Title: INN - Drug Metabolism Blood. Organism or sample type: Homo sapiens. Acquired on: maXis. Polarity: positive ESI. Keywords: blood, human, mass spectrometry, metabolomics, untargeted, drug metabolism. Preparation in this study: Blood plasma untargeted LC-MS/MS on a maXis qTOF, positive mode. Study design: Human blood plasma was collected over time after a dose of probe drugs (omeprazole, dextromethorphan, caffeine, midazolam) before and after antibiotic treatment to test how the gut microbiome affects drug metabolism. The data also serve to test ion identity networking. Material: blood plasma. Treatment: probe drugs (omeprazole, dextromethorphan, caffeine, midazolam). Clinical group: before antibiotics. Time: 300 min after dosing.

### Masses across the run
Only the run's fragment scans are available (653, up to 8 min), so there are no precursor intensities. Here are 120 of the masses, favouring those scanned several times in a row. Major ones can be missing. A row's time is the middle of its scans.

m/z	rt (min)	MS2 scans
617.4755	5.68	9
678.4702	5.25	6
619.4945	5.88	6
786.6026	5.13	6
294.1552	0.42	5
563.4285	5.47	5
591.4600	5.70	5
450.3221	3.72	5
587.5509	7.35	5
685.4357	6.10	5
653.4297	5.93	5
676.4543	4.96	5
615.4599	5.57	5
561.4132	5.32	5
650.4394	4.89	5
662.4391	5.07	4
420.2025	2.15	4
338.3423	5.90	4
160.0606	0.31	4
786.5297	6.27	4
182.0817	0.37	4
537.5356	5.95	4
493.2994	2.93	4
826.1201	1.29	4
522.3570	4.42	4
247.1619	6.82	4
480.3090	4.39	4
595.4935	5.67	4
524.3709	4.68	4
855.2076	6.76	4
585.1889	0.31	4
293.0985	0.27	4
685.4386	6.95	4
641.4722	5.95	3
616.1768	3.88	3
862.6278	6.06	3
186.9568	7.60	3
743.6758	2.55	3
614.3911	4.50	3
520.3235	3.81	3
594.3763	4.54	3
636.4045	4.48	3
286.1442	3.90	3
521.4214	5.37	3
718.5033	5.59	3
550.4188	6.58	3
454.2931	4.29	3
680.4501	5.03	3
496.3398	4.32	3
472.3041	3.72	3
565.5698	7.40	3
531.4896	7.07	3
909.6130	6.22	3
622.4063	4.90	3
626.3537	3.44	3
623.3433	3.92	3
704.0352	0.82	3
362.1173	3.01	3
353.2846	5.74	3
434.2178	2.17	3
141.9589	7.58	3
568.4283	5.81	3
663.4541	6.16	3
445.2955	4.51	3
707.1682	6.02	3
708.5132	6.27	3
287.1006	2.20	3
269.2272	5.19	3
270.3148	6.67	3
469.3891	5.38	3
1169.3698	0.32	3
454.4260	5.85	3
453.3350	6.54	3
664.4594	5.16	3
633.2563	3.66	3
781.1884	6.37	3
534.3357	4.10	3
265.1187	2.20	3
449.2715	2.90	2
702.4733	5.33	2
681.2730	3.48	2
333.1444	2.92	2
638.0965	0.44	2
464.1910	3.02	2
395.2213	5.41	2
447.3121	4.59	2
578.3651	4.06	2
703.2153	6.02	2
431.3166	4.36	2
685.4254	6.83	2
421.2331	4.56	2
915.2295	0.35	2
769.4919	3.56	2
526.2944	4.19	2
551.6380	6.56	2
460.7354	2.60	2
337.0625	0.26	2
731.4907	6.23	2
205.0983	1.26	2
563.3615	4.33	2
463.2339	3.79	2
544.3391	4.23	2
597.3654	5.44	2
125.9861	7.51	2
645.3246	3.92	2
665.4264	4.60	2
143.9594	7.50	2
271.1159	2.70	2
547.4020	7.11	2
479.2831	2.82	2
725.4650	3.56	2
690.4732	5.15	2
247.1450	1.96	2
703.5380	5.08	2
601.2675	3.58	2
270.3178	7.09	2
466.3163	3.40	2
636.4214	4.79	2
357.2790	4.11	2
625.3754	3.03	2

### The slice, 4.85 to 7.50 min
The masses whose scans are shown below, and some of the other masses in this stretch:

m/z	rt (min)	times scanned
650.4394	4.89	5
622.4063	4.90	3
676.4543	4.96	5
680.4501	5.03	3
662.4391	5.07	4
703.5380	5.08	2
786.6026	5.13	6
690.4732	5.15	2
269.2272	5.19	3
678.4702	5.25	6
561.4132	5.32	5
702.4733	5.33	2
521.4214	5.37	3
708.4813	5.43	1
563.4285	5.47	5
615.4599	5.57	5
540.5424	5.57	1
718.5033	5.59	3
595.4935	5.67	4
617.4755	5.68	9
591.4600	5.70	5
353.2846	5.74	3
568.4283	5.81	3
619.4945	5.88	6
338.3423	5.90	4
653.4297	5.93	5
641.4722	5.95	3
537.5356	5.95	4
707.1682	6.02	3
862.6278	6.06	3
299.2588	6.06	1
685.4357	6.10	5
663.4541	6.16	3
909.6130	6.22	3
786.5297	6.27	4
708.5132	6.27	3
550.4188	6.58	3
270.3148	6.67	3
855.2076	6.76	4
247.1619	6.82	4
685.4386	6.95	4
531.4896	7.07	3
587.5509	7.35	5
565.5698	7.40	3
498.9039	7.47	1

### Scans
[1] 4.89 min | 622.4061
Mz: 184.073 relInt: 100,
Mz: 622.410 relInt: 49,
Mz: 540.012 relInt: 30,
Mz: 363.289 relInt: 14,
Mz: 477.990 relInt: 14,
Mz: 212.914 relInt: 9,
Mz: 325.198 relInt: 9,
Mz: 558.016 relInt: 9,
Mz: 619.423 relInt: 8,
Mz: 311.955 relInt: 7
A weak lead: PC 23:1;O, C31H60NO9P, [M+H]+.
Peak assignments: 622.410 = precursor; 363.289 = C23H39O3+; 184.073 = C5H15NO4P+

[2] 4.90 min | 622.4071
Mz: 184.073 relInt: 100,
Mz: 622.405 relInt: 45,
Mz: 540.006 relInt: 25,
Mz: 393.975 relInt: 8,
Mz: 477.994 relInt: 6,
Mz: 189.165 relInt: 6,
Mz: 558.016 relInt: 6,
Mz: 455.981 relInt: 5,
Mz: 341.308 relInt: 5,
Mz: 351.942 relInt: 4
A weak lead: PC 23:1;O, C31H60NO9P, [M+H]+.
Peak assignments: 622.405 = precursor; 189.165 = C14H21+; 184.073 = C5H15NO4P+

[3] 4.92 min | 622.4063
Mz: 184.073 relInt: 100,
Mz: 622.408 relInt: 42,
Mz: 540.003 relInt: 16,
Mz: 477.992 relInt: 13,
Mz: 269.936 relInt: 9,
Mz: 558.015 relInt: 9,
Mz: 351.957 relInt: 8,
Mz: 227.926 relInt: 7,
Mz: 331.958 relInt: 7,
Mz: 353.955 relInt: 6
A weak lead: PC 23:1;O, C31H60NO9P, [M+H]+.
Peak assignments: 622.408 = precursor; 184.073 = C5H15NO4P+

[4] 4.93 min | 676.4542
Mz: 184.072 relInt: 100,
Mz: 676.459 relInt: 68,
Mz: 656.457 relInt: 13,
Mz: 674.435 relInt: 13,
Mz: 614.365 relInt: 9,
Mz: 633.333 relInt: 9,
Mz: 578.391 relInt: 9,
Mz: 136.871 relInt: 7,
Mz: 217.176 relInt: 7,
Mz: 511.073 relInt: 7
Ion formula probably C35H67NO9P+. Likely class: Glycerophospholipids.
Peak assignments: 676.459 = precursor; 578.391 = C33H57NO5P+; 184.072 = C5H15NO4P+

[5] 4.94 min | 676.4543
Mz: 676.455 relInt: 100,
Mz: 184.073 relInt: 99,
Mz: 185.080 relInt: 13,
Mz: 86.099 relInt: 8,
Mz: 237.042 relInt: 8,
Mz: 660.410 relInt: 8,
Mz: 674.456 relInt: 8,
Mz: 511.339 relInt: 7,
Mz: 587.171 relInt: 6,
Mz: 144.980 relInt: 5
Ion formula probably C35H67NO9P+.
Peak assignments: 676.455 = precursor; 185.080 = C9H13O4+; 184.073 = C5H15NO4P+

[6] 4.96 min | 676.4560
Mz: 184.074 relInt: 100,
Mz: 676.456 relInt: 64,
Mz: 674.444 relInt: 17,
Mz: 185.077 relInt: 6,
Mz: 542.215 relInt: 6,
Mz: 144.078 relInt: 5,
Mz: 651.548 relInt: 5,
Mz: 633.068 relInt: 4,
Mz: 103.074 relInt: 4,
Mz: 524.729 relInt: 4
Ion formula probably C35H67NO9P+.
Peak assignments: 676.456 = precursor; 184.074 = C5H15NO4P+; 103.074 = C5H11O2+

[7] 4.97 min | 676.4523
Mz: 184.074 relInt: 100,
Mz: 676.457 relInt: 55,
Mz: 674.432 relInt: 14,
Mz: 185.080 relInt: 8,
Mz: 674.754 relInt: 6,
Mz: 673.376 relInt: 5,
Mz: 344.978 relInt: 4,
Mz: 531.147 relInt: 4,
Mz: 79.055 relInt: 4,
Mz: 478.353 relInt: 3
A weak lead: PS 29:0, C35H68NO10P, [M+H-H2O]+.

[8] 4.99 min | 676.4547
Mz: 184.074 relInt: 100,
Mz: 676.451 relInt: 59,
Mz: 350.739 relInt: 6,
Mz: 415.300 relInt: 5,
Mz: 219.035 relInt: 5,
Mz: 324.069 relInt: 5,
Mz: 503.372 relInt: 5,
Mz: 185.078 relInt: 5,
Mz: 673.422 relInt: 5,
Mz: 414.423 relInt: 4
Ion formula probably C35H67NO9P+.
Peak assignments: 676.451 = precursor; 415.300 = C23H44O4P+; 184.074 = C5H15NO4P+

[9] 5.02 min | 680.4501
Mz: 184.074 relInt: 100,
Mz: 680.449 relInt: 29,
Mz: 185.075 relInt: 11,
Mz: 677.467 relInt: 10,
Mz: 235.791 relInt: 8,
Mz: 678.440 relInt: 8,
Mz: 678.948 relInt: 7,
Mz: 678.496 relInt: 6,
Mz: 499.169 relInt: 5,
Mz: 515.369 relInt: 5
Ion formula probably C34H67NO10P+.

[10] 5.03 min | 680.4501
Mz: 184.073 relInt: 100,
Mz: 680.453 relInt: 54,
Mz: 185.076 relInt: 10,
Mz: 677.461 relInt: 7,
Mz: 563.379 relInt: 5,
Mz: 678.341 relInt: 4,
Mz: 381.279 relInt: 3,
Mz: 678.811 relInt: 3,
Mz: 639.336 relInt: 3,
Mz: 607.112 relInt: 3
Ion formula probably C34H67NO10P+. This scan alone may not settle the call.
Peak assignments: 680.453 = precursor; 184.073 = C5H15NO4P+

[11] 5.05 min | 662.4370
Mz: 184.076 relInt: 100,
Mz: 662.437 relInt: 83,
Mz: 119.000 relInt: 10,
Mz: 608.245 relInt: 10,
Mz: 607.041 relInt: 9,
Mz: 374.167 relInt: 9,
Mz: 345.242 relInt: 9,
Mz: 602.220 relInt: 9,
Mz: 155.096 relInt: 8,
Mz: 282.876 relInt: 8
Ion formula probably C34H65NO9P+. This ion alone may not settle the call.
Peak assignments: 345.242 = C22H33O3+

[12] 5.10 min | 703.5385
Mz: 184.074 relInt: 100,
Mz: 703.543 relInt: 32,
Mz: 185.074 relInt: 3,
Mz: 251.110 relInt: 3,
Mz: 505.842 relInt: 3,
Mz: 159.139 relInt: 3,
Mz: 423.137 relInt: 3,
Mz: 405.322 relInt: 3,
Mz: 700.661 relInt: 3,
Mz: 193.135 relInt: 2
C38H76N2O7P+; most likely C38H75N2O7P as [M+H]+. No structure assigned. This scan alone may not settle the call.

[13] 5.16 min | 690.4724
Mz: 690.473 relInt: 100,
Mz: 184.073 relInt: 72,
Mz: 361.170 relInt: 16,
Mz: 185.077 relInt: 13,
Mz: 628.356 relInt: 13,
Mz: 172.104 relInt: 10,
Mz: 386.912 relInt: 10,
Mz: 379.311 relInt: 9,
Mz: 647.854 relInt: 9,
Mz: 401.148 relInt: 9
A weak lead: PS 30:0, C36H70NO10P, [M+H-H2O]+.
Peak assignments: 690.473 = precursor; 184.073 = C5H15NO4P+

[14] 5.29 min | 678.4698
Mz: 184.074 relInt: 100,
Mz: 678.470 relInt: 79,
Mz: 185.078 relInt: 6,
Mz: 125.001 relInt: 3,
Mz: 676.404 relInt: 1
C35H69NO9P+; most likely C35H68NO9P as [M+H]+. No structure assigned. Likely class: Glycerophospholipids.

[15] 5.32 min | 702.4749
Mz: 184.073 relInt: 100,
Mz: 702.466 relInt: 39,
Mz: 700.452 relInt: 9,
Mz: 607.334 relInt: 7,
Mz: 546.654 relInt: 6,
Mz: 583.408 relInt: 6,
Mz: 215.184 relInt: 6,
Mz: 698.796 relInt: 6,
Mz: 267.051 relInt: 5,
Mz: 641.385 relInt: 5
A weak lead: PS O-31:3, C37H68NO9P, [M+H]+.
Peak assignments: 702.466 = precursor; 184.073 = C5H15NO4P+

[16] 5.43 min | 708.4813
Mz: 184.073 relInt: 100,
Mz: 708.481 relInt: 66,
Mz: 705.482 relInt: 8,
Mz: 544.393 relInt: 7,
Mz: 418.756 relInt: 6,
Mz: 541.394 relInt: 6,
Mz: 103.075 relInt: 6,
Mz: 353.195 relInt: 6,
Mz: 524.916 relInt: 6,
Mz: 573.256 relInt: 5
A weak lead: PC 28:1;O2, C36H71NO10P, [M]+.
Peak assignments: 708.481 = precursor; 353.195 = C19H29O6+; 184.073 = C5H15NO4P+; 103.075 = C5H11O2+

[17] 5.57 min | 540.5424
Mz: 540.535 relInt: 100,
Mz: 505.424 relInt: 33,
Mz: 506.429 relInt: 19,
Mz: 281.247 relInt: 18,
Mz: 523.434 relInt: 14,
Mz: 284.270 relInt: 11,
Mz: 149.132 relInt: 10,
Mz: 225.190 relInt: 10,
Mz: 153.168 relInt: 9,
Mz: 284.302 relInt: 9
Unassigned.

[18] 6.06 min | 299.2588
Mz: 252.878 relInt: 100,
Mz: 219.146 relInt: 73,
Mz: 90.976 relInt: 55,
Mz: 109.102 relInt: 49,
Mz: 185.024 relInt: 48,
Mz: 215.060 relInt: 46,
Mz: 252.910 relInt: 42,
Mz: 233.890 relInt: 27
Ion formula probably C18H35O3+.

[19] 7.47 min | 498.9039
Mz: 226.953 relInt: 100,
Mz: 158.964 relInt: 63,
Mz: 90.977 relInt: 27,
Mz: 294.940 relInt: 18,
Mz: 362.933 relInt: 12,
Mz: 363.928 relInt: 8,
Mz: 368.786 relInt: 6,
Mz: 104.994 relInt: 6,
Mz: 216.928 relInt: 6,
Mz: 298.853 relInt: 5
Likely salt cluster ion.

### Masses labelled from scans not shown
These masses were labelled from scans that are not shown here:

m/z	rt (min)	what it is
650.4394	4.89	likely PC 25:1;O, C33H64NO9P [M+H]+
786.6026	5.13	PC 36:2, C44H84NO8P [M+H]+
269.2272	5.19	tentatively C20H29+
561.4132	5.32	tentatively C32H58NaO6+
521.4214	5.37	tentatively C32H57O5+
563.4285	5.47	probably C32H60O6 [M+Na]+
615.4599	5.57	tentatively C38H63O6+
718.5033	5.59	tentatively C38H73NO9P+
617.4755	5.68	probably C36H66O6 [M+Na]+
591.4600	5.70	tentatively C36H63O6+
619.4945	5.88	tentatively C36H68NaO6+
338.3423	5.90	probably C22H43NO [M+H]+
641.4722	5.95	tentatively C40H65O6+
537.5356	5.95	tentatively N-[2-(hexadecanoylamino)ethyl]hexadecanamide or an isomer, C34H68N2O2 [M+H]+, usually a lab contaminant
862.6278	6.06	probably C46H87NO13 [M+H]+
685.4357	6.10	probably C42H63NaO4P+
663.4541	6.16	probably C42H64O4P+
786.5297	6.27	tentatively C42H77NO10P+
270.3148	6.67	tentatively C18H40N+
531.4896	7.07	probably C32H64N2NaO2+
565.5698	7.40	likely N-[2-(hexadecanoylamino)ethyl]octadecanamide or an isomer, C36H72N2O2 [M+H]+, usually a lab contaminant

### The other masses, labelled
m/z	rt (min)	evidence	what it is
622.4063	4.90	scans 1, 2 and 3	tentatively PC 23:1;O, C31H60NO9P [M+H]+
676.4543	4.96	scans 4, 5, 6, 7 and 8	tentatively PS 29:0, C35H68NO10P [M+H-H2O]+
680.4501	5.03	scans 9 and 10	tentatively C34H67NO10P+
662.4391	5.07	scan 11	tentatively C34H65NO9P+
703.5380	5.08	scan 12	probably C38H75N2O7P [M+H]+
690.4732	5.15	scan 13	tentatively PS 30:0, C36H70NO10P [M+H-H2O]+
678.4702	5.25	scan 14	probably C35H68NO9P [M+H]+
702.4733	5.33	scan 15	tentatively PS O-31:3, C37H68NO9P [M+H]+
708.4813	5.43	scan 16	tentatively PC 28:1;O2, C36H71NO10P [M]+
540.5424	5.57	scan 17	unlabelled
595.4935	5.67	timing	probably [M+H]+ of the molecule that gives 617.4755 (C36H66O6)
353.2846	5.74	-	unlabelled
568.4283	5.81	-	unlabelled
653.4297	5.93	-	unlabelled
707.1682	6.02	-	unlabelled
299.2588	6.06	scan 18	tentatively C18H35O3+
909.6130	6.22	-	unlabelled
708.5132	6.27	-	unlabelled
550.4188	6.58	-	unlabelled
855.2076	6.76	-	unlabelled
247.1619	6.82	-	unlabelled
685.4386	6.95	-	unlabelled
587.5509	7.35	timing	probably [M+Na]+ of the molecule that gives 565.5698 (likely N-[2-(hexadecanoylamino)ethyl]octadecanamide or an isomer), usually a lab contaminant
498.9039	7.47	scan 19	probably a salt cluster ion

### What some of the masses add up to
- At 5.68 min, 2 masses probably come from one molecule, C36H66O6: 617.4755 [M+Na]+ and 595.4935 [M+H]+.
- At 7.40 min, 2 masses probably come from one molecule, likely N-[2-(hexadecanoylamino)ethyl]octadecanamide or an isomer (C36H72N2O2), usually a lab contaminant: 565.5698 [M+H]+ and 587.5509 [M+Na]+.